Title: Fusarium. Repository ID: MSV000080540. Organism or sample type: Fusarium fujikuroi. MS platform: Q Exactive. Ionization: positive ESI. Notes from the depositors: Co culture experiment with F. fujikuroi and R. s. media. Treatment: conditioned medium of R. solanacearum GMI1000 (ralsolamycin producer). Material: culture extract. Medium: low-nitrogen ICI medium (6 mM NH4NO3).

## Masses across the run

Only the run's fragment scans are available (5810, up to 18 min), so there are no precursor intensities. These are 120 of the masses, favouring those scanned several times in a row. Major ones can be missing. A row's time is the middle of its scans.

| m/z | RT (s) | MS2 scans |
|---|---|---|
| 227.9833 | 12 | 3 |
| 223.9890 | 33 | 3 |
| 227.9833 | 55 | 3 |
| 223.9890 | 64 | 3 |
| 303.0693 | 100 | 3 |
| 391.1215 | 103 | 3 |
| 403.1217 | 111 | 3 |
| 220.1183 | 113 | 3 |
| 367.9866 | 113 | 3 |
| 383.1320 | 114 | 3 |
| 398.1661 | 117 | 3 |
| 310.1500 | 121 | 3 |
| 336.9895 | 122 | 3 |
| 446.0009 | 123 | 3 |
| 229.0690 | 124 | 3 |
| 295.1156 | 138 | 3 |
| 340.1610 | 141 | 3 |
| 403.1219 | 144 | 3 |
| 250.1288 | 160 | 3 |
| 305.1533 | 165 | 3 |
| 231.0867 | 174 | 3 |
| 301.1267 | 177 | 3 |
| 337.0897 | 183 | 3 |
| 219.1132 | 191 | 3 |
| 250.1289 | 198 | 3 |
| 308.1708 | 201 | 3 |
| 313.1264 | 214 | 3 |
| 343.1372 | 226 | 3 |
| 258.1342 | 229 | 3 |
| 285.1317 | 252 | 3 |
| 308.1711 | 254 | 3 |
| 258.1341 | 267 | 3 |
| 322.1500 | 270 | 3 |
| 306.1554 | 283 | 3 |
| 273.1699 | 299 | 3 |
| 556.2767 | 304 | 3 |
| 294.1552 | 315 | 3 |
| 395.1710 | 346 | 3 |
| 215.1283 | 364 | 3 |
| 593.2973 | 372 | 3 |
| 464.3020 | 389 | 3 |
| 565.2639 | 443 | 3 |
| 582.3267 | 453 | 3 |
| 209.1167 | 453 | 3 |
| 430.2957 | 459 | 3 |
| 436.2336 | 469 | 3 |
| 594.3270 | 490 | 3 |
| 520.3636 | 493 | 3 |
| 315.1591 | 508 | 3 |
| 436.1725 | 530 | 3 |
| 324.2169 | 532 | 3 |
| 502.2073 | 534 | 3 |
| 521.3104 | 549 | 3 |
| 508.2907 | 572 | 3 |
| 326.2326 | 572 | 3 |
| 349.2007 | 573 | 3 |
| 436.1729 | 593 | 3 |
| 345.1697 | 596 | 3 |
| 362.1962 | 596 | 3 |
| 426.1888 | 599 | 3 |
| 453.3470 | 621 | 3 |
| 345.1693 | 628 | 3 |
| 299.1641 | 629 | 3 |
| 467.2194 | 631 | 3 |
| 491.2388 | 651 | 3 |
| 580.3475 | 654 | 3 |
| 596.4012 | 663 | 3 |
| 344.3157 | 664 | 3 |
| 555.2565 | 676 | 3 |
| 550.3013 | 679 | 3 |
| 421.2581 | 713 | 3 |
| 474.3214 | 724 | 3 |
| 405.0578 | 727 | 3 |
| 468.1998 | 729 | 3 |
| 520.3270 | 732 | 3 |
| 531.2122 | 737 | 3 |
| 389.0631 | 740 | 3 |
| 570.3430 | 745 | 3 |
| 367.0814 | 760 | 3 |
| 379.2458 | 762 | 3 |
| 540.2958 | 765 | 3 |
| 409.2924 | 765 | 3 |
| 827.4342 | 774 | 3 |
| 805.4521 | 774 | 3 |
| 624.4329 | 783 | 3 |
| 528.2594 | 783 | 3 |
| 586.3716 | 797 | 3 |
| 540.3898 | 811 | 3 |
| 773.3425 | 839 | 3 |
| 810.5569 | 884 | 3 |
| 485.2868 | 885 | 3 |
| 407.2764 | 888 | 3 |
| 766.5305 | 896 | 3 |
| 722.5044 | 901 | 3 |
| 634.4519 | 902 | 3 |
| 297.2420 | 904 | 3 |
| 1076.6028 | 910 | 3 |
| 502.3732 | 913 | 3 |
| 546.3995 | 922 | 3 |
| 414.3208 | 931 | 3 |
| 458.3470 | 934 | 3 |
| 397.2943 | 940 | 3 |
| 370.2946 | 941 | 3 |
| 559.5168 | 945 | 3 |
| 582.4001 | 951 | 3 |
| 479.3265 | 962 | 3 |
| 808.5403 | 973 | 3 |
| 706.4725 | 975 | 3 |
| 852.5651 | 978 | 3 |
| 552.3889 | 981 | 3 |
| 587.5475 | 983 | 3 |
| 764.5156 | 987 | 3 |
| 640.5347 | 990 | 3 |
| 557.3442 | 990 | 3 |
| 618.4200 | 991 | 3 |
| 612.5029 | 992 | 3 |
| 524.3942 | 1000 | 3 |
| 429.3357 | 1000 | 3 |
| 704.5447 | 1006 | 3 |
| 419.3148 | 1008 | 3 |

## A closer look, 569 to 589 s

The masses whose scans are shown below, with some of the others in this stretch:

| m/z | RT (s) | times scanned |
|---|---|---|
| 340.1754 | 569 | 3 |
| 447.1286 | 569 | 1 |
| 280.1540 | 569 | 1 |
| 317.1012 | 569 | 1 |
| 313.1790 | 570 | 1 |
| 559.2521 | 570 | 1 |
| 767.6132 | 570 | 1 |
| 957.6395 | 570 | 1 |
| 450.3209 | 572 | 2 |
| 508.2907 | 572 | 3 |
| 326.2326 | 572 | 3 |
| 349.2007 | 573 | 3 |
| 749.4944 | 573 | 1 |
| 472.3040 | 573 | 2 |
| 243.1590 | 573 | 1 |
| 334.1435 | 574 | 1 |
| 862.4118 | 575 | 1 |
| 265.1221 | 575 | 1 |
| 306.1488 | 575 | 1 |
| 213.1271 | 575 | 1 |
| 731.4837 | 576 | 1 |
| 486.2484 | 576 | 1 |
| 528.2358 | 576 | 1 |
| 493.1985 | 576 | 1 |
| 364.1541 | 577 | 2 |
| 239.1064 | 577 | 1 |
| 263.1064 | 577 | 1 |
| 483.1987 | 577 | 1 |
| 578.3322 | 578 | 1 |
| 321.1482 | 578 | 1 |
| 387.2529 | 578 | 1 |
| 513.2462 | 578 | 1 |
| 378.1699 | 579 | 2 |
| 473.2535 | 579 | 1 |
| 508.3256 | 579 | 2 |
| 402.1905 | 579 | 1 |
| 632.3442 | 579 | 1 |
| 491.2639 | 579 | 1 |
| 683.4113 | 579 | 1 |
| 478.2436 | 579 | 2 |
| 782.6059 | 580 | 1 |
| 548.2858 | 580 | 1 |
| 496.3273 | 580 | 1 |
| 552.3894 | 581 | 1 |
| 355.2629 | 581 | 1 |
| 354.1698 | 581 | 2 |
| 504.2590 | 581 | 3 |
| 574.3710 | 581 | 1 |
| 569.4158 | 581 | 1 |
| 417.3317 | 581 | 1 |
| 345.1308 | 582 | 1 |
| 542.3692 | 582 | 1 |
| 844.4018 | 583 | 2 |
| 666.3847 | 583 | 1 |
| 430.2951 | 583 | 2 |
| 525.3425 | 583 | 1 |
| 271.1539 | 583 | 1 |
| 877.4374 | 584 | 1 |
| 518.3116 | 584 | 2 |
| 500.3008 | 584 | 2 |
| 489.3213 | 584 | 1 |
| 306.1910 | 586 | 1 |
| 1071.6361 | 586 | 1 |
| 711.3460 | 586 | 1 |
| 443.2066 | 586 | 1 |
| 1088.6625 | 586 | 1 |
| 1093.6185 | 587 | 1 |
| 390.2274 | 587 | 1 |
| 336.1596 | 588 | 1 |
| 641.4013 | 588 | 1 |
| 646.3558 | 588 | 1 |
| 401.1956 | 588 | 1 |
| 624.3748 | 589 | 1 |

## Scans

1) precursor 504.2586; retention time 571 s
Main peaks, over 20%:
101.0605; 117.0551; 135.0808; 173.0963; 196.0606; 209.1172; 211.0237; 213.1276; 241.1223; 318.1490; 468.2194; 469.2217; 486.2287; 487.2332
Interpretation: Likely formula C27H37NO8 ([M+H]+, ion C27H38NO8+).
Peak assignments:
  101.0605 C5H9O2+
  117.0551 C5H9O3+
  173.0963 C12H13O+
  196.0606 C9H10NO4+
  209.1172 C12H17O3+
  211.0237 C9H7O6+
  213.1276 C15H17O+
  241.1223 C16H17O2+
  486.2287 C27H34O8+•

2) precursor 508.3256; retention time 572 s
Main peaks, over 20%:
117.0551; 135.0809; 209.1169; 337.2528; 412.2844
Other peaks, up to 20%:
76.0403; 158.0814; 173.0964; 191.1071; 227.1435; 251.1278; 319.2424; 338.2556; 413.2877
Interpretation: Tentative composition C28H46NO7+.
Peak assignments:
  76.0403 C2H6NO2+
  117.0551 C5H9O3+
  158.0814 C7H12NO3+
  173.0964 C12H13O+
  191.1071 C12H15O2+
  209.1169 C12H17O3+
  227.1435 C16H19O+
  251.1278 C14H19O4+
  412.2844 C26H38NO3+

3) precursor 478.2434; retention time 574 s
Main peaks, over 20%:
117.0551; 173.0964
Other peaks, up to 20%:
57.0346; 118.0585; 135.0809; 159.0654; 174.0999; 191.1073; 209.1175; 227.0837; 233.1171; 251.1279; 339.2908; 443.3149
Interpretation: Likely formula C25H32O8 ([M+NH4]+, ion C25H36NO8+). Likely class: Benzene and substituted derivatives.
Structure candidates for C25H32O8 [M+NH4]+, most likely first:
  CC(=O)OCC(O)COc1ccc(C(C)(C)c2ccc(OCC(O)COC(C)=O)cc2)cc1 48%
  CC(=O)OCC(O)COc1ccc(C(C)(C)c2ccc(OCC(CO)OC(C)=O)cc2)cc1 11%
  none of these 41%
Peak assignments:
  57.0346 C3H5O+
  117.0551 C5H9O3+
  173.0964 C12H13O+
  209.1175 C12H17O3+
  251.1279 C14H19O4+

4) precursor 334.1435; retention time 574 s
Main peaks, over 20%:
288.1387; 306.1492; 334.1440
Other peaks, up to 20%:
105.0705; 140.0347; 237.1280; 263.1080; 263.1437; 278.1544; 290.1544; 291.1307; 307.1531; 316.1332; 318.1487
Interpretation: The ion is C21H20NO3+.
Peak assignments:
  105.0705 C8H9+
  140.0347 C6H6NO3+
  237.1280 C17H17O+
  263.1080 C18H15O2+
  263.1437 C19H19O+
  278.1544 C19H20NO+
  288.1387 C20H18NO+
  290.1544 C20H20NO+
  306.1492 C20H20NO2+
  316.1332 C21H18NO2+
  334.1440 C21H20NO3+ (precursor)

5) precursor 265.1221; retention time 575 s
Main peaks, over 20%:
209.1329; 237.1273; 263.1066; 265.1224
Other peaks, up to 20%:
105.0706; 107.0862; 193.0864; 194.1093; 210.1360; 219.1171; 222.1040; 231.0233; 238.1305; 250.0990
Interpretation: The ion is C18H17O2+.
Peak assignments:
  105.0706 C8H9+
  107.0862 C8H11+
  194.1093 C15H14+•
  209.1329 C16H17+
  219.1171 C17H15+
  222.1040 C16H14O+•
  237.1273 C17H17O+
  250.0990 C17H14O2+•
  265.1224 C18H17O2+ (precursor)

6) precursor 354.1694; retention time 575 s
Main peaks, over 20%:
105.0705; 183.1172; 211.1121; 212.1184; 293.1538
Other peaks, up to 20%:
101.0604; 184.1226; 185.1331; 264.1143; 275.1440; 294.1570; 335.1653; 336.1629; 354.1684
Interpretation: The ion is C21H24NO4+. Possibly formed in the source.
Peak assignments:
  101.0604 C5H9O2+
  105.0705 C8H9+
  183.1172 C14H15+
  185.1331 C14H17+
  211.1121 C15H15O+
  264.1143 C18H16O2+•
  275.1440 C20H19O+
  293.1538 C20H21O2+
  354.1684 C21H24NO4+ (precursor)

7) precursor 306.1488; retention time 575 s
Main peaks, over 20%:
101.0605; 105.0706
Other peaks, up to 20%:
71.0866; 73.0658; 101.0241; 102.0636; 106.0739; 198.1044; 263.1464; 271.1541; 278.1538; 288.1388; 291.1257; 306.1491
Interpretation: Tentative composition C20H20NO2+.
Peak assignments:
  71.0866 C5H11+
  73.0658 C4H9O+
  101.0605 C5H9O2+
  105.0706 C8H9+
  306.1491 C20H20NO2+ (precursor)

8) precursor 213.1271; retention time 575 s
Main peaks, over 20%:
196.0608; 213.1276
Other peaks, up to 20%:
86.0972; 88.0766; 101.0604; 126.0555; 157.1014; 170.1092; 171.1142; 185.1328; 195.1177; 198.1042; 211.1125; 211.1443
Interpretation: Precursor loses H2O to 195.1177, CO to 185.1328. By mass alone: 157.1014 C12H13+.

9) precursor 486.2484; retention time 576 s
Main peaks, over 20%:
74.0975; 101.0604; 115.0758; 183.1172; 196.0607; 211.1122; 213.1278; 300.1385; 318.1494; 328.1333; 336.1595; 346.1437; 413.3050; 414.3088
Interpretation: Tentative composition C27H36NO7+.
Peak assignments:
  101.0604 C5H9O2+
  115.0758 C6H11O2+
  183.1172 C14H15+
  196.0607 C9H10NO4+
  211.1122 C15H15O+
  213.1278 C15H17O+
  328.1333 C19H20O5+•
  336.1595 C21H22NO3+
  346.1437 C19H22O6+•

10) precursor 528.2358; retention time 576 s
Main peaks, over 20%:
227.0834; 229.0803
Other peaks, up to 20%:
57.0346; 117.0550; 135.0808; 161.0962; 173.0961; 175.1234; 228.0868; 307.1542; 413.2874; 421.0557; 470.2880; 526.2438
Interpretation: Tentative composition C26H39ClNO8+. Likely class: Benzene and substituted derivatives.
Peak assignments:
  117.0550 C5H9O3+
  161.0962 C11H13O+
  173.0961 C12H13O+
  227.0834 C12H16ClO2+
  307.1542 C17H23O5+

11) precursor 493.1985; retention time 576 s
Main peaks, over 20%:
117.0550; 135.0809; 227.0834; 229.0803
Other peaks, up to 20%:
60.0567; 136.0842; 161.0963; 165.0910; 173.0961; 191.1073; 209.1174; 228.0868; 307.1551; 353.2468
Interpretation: Likely formula C26H33ClO7 ([M+H]+, ion C26H34ClO7+). Likely class: Benzene and substituted derivatives.
Structure candidates for C26H33ClO7 [M+H]+, most likely first:
  CC(C)(c1ccc(OCC(O)CCl)cc1)c1ccc(OCC(COC2CO2)OCC2CO2)cc1 (in silico) 12%
  none of these 88%
Peak assignments:
  117.0550 C5H9O3+
  161.0963 C11H13O+
  173.0961 C12H13O+
  191.1073 C12H15O2+
  209.1174 C12H17O3+
  227.0834 C12H16ClO2+

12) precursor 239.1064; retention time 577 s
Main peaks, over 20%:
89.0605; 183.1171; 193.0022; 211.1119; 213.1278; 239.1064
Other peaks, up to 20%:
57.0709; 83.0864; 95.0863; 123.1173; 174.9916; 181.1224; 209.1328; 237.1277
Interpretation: Tentative composition C16H15O2+. Possibly formed in the source.

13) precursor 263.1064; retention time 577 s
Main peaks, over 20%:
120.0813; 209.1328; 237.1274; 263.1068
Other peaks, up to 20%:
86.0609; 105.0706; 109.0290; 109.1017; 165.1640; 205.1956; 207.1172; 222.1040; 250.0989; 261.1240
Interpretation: By mass alone: 120.0813 C8H10N+, 109.1017 C8H13+, 109.0290 C6H5O2+, 105.0706 C8H9+, 86.0609 C4H8NO+.

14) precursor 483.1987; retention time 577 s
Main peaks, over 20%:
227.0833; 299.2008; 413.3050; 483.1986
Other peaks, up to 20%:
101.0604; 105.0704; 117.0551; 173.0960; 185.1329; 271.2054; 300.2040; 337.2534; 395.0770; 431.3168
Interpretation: Comes out with scan 3, and the two masses fit one molecule, C25H32O8, as [M+NH4]+ there and [M+Na]+ here. The ion is then C25H32NaO8+.
Peak assignments:
  101.0604 C5H9O2+
  105.0704 C8H9+
  117.0551 C5H9O3+
  173.0960 C12H13O+
  185.1329 C14H17+
  299.2008 C20H27O2+
  483.1986 C25H32NaO8+ (precursor)

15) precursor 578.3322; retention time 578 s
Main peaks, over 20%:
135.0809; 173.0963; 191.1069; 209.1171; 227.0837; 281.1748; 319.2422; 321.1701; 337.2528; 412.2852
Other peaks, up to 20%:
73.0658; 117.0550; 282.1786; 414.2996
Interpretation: Tentative composition C31H48NO9+.
Peak assignments:
  73.0658 C4H9O+
  117.0550 C5H9O3+
  173.0963 C12H13O+
  191.1069 C12H15O2+
  209.1171 C12H17O3+
  281.1748 C16H25O4+
  319.2422 C24H31+
  321.1701 C18H25O5+
  337.2528 C24H33O+
  412.2852 C26H38NO3+

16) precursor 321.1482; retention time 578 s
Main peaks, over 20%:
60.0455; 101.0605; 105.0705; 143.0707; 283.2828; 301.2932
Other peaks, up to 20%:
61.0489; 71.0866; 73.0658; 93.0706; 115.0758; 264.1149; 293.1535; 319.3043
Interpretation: Precursor loses CO to 293.1535. By mass alone: 115.0758 C6H11O2+, 105.0705 C8H9+, 101.0605 C5H9O2+, 93.0706 C7H9+, 73.0658 C4H9O+, 71.0866 C5H11+.

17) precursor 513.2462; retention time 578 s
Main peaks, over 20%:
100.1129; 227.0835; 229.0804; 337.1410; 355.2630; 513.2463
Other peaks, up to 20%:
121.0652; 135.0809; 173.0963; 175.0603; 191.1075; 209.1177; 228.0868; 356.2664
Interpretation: Likely formula C27H38O8 ([M+Na]+, ion C27H38NaO8+). Likely class: Benzene and substituted derivatives. This ion alone may not settle the call.
Peak assignments:
  173.0963 C12H13O+
  175.0603 C7H11O5+
  191.1075 C12H15O2+
  209.1177 C12H17O3+
  337.1410 C19H22NaO4+
  513.2463 C27H38NaO8+ (precursor)

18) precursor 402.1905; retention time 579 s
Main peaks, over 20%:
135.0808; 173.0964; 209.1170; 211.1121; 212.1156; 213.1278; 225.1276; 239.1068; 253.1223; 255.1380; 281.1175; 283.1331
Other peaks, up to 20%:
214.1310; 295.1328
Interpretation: Tentative composition C22H28NO6+.
Peak assignments:
  173.0964 C12H13O+
  209.1170 C12H17O3+
  211.1121 C15H15O+
  213.1278 C15H17O+
  225.1276 C16H17O+
  239.1068 C16H15O2+
  253.1223 C17H17O2+
  255.1380 C17H19O2+
  281.1175 C18H17O3+
  283.1331 C18H19O3+
  295.1328 C19H19O3+

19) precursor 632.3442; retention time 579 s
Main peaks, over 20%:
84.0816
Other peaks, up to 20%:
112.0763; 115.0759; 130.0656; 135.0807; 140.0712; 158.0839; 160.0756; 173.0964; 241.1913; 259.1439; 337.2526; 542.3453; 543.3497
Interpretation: [M+H]+ of C35H45N5O6; a weak lead is COn1cc(CC2NC(=O)C(CCCCCCO)NC(=O)C3CCCCN3C(=O)C(Cc3ccccc3)NC2=O)c2ccccc21 or something close to it. Likely class: Carboxylic acids and derivatives.
Structure candidates for C35H45N5O6 [M+H]+, most likely first:
  COn1cc(CC2NC(=O)C(CCCCCCO)NC(=O)C3CCCCN3C(=O)C(Cc3ccccc3)NC2=O)c2ccccc21 26%
  none of these 74%
Peak assignments:
  84.0816 C5H10N+
  112.0763 C6H10NO+
  115.0759 C6H11O2+
  130.0656 C9H8N+
  140.0712 C7H10NO2+
  160.0756 C10H10NO+
  173.0964 C12H13O+
  241.1913 C13H25N2O2+
  259.1439 C15H19N2O2+
  337.2526 C24H33O+

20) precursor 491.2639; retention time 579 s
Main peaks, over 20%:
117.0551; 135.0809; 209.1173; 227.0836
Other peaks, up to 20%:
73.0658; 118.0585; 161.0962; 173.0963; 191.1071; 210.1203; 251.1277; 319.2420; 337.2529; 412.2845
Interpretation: Appears at about the same time as scan 17, and the two masses fit one molecule, C27H38O8, as [M+Na]+ there and [M+H]+ here. The ion is then C27H39O8+.
Peak assignments:
  117.0551 C5H9O3+
  161.0962 C11H13O+
  173.0963 C12H13O+
  191.1071 C12H15O2+
  209.1173 C12H17O3+
  251.1277 C14H19O4+
  337.2529 C24H33O+

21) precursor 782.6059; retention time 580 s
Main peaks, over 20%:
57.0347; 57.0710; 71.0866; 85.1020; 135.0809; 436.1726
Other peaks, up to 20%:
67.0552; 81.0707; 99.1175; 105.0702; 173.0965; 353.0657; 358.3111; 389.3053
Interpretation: Tentative composition C45H85NO7P+. Likely class: Glycerophospholipids.
Peak assignments:
  57.0347 C3H5O+
  57.0710 C4H9+
  67.0552 C5H7+
  71.0866 C5H11+
  81.0707 C6H9+
  85.1020 C6H13+
  99.1175 C7H15+
  105.0702 C8H9+
  173.0965 C12H13O+
  358.3111 C24H40NO+
  389.3053 C25H41O3+

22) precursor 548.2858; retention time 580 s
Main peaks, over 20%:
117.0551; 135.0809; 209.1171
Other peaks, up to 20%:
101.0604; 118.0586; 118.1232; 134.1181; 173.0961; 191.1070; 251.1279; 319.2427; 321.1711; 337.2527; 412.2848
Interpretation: Tentative formulas, best first: C29H42NO9+ 0.72. Assuming C29H42NO9+: fragment formulas: 412.2848 C26H38NO3+, 337.2527 C24H33O+, 321.1711 C18H25O5+, 319.2427 C24H31+, 251.1279 C14H19O4+, 209.1171 C12H17O3+, 191.1070 C12H15O2+, 173.0961 C12H13O+, 117.0551 C5H9O3+, 101.0604 C5H9O2+.

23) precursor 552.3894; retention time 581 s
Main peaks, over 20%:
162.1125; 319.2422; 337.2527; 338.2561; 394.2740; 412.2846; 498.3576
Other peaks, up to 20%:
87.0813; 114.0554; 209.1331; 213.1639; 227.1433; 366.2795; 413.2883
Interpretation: Likely formula C31H53NO7 ([M+H]+, ion C31H54NO7+). Likely class: Steroids and steroid derivatives.
Peak assignments:
  87.0813 C5H11O+
  114.0554 C5H8NO2+
  162.1125 C7H16NO3+
  209.1331 C16H17+
  213.1639 C16H21+
  227.1433 C16H19O+
  366.2795 C22H38O4+•
  394.2740 C23H38O5+•
  412.2846 C23H40O6+•
  498.3576 C31H48NO4+

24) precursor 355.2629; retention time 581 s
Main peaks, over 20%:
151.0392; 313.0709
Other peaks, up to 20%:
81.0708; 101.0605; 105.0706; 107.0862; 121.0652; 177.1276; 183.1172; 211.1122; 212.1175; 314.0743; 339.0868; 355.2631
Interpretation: Tentative composition C24H35O2+. Possibly formed in the source. Some main peaks are unassigned, so the spectrum may be mixed.

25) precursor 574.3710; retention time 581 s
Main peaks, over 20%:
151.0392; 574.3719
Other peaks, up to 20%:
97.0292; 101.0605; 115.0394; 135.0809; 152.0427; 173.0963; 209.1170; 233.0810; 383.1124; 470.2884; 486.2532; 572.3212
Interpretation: Comes out with scan 23, and together they fit one molecule, C31H53NO7, as [M+H]+ there and [M+Na]+ here. The ion is then C31H53NNaO7+.
Peak assignments:
  97.0292 C5H5O2+
  101.0605 C5H9O2+
  115.0394 C5H7O3+
  151.0392 C8H7O3+
  173.0963 C12H13O+
  209.1170 C12H17O3+
  233.0810 C13H13O4+
  470.2884 C26H41NNaO5+
  574.3719 C31H53NNaO7+ (precursor)

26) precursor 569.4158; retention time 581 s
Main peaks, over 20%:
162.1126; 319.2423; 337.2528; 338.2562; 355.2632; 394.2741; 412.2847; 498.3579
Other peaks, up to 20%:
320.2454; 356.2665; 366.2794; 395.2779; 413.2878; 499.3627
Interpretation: Elutes with scan 23, and the two masses fit one molecule, C31H53NO7, as [M+H]+ there and [M+NH4]+ here. The ion is then C31H57N2O7+.

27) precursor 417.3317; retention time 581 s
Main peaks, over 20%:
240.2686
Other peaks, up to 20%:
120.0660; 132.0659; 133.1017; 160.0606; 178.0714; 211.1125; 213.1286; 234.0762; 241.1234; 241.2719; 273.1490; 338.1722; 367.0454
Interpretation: By mass alone: 133.1017 C10H13+, 120.0660 C4H10NO3+. Tentative formulas, best first: C22H45N2O5+ 0.27.

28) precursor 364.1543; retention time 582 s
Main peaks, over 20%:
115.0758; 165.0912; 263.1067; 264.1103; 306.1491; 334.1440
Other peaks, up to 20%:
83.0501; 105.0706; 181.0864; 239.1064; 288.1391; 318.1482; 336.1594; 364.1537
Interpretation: Tentative composition C22H22NO4+.
Peak assignments:
  83.0501 C5H7O+
  105.0706 C8H9+
  115.0758 C6H11O2+
  165.0912 C10H13O2+
  181.0864 C10H13O3+
  239.1064 C16H15O2+
  263.1067 C18H15O2+
  288.1391 C20H18NO+
  306.1491 C20H20NO2+
  318.1482 C21H20NO2+
  334.1440 C21H20NO3+
  336.1594 C21H22NO3+
  364.1537 C22H22NO4+ (precursor)

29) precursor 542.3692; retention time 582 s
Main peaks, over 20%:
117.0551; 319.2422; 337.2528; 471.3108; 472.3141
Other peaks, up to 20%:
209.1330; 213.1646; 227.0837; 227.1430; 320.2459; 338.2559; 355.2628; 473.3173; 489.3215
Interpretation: Likely formula C29H48O8 ([M+NH4]+, ion C29H52NO8+). Likely class: Steroids and steroid derivatives.
Peak assignments:
  117.0551 C5H9O3+
  209.1330 C16H17+
  213.1646 C16H21+
  227.1430 C16H19O+
  471.3108 C29H43O5+
  489.3215 C29H45O6+

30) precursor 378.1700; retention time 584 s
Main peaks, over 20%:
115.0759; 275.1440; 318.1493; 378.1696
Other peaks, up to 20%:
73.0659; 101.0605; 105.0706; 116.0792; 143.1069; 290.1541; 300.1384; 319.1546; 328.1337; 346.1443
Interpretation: The ion is C23H24NO4+. This ion alone may not settle the call.
Peak assignments:
  73.0659 C4H9O+
  101.0605 C5H9O2+
  105.0706 C8H9+
  115.0759 C6H11O2+
  143.1069 C8H15O2+
  275.1440 C20H19O+
  290.1541 C20H20NO+
  300.1384 C21H18NO+
  318.1493 C21H20NO2+
  328.1337 C22H18NO2+
  346.1443 C22H20NO3+
  378.1696 C23H24NO4+ (precursor)

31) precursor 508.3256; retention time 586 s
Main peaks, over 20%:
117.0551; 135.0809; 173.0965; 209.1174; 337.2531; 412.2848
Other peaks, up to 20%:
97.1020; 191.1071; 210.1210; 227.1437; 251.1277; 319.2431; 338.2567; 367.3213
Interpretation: Tentative composition C28H46NO7+.
Peak assignments:
  97.1020 C7H13+
  117.0551 C5H9O3+
  173.0965 C12H13O+
  191.1071 C12H15O2+
  209.1174 C12H17O3+
  227.1437 C16H19O+
  251.1277 C14H19O4+
  367.3213 C23H43O3+
  412.2848 C26H38NO3+

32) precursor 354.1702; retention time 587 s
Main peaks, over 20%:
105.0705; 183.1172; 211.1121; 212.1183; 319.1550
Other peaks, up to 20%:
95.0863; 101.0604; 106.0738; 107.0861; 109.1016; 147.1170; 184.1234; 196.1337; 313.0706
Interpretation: Tentative composition C21H24NO4+. This ion alone may not settle the call.
Peak assignments:
  95.0863 C7H11+
  101.0604 C5H9O2+
  105.0705 C8H9+
  107.0861 C8H11+
  109.1016 C8H13+
  147.1170 C11H15+
  183.1172 C14H15+
  196.1337 C11H18NO2+
  211.1121 C15H15O+

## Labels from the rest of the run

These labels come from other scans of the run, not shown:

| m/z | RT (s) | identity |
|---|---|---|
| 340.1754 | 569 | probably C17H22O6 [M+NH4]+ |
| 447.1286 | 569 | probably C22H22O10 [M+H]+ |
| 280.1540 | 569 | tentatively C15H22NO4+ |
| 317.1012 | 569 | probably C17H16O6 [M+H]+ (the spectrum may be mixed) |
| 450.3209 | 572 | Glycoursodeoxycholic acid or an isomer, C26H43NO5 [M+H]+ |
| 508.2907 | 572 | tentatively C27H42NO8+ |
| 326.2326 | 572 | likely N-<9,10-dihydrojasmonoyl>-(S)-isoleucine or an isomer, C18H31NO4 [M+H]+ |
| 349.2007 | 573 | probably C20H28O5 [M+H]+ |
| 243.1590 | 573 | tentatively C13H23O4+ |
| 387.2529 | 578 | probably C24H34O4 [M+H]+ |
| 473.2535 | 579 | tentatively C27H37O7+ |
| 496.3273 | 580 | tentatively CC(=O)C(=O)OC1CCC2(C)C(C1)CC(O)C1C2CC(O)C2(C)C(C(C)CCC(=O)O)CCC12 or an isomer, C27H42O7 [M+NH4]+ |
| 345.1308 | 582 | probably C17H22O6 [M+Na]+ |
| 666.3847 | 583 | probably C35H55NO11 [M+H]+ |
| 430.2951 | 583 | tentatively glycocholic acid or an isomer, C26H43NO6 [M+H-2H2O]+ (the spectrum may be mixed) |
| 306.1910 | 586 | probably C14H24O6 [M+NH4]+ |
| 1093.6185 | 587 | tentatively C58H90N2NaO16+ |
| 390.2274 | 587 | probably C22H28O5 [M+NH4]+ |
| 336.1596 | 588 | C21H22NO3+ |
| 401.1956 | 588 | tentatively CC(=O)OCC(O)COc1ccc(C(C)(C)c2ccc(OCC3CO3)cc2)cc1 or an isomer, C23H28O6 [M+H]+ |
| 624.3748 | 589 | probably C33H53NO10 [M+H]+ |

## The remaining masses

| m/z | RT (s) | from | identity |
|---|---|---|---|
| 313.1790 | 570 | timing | probably [M+H-2H2O]+ of the molecule that gives 349.2007 (C20H28O5) |
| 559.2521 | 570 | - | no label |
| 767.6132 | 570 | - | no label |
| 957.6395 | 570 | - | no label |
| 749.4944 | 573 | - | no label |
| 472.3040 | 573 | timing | probably [M+Na]+ of the molecule that gives 450.3209 (Glycoursodeoxycholic acid or an isomer) |
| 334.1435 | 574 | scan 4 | C21H20NO3+ |
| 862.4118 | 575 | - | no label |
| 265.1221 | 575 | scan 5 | C18H17O2+ |
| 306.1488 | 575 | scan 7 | tentatively C20H20NO2+ |
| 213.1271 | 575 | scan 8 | no label |
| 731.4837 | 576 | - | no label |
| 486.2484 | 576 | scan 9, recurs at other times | tentatively C27H36NO7+ (perhaps background, or a peak's tail) |
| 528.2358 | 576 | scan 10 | tentatively C26H39ClNO8+ |
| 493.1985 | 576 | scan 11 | probably C26H33ClO7 [M+H]+ |
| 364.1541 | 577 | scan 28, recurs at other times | tentatively C22H22NO4+ (perhaps background, or a peak's tail) |
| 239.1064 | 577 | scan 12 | tentatively C16H15O2+ |
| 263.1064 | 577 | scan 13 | no label |
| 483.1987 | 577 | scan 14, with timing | probably [M+Na]+ of the molecule that gives 478.2436 (C25H32O8) |
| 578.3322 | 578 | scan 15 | tentatively C31H48NO9+ |
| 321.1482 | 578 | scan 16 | no label |
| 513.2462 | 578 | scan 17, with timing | probably [M+Na]+ of the molecule that gives 491.2639 (C27H38O8) |
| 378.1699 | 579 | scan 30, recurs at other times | probably C23H24NO4+ (perhaps background, or a peak's tail) |
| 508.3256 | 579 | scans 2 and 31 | tentatively C28H46NO7+ |
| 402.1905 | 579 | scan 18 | tentatively C22H28NO6+ |
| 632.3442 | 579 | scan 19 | tentatively COn1cc(CC2NC(=O)C(CCCCCCO)NC(=O)C3CCCCN3C(=O)C(Cc3ccccc3)NC2=O)c2ccccc21 or an isomer, C35H45N5O6 [M+H]+ |
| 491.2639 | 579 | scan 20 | probably C27H38O8 [M+H]+ |
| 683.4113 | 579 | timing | probably [M+NH4]+ of the molecule that gives 666.3847 (C35H55NO11) |
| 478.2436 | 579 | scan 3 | probably C25H32O8 [M+NH4]+ |
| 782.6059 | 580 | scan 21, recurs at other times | tentatively C45H85NO7P+ (perhaps background, or a peak's tail) |
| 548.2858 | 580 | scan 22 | no label |
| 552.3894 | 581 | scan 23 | probably C31H53NO7 [M+H]+ |
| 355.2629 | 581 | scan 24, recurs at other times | tentatively C24H35O2+ (the spectrum may be mixed) (perhaps background, or a peak's tail) |
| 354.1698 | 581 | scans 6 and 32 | probably C21H24NO4+ |
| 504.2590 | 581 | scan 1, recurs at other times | probably C27H37NO8 [M+H]+ (perhaps background, or a peak's tail) |
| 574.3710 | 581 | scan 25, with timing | probably [M+Na]+ of the molecule that gives 552.3894 (C31H53NO7) |
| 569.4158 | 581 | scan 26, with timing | probably [M+NH4]+ of the molecule that gives 552.3894 (C31H53NO7) |
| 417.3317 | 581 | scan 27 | no label |
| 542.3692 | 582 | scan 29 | probably C29H48O8 [M+NH4]+ |
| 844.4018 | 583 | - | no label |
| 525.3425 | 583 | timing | probably [M+H]+ of the molecule that gives 542.3692 (C29H48O8) |
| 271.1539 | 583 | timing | probably [M+H-H2O]+ of the molecule that gives 306.1910 (C14H24O6) |
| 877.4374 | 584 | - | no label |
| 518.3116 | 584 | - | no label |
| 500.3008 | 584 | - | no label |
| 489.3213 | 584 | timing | probably [M+H-2H2O]+ of the molecule that gives 542.3692 (C29H48O8) |
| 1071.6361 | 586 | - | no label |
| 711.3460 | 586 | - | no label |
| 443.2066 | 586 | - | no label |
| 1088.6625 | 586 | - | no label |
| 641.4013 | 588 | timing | probably [M+NH4]+ of the molecule that gives 624.3748 (C33H53NO10) |
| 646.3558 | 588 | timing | probably [M+Na]+ of the molecule that gives 624.3748 (C33H53NO10) |

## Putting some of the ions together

- At 572 s, 2 masses probably come from one molecule, Glycoursodeoxycholic acid or an isomer (C26H43NO5): 450.3209 [M+H]+ and 472.3040 [M+Na]+.
- At 573 s, 2 masses probably come from one molecule, C20H28O5: 349.2007 [M+H]+ and 313.1790 [M+H-2H2O]+.
- At 579 s, 2 masses probably come from one molecule, C27H38O8: 491.2639 [M+H]+ and 513.2462 [M+Na]+.
- At 579 s, 2 masses probably come from one molecule, C25H32O8: 478.2436 [M+NH4]+ and 483.1987 [M+Na]+.
- At 581 s, 3 masses probably come from one molecule, C31H53NO7: 552.3894 [M+H]+, 574.3710 [M+Na]+ and 569.4158 [M+NH4]+.
- At 582 s, 3 masses probably come from one molecule, C29H48O8: 542.3692 [M+NH4]+, 525.3425 [M+H]+ and 489.3213 [M+H-2H2O]+.
- At 583 s, 2 masses probably come from one molecule, C35H55NO11: 666.3847 [M+H]+ and 683.4113 [M+NH4]+.
- At 586 s, 2 masses probably come from one molecule, C14H24O6: 306.1910 [M+NH4]+ and 271.1539 [M+H-H2O]+.
- At 589 s, 3 masses probably come from one molecule, C33H53NO10: 624.3748 [M+H]+, 646.3558 [M+Na]+ and 641.4013 [M+NH4]+.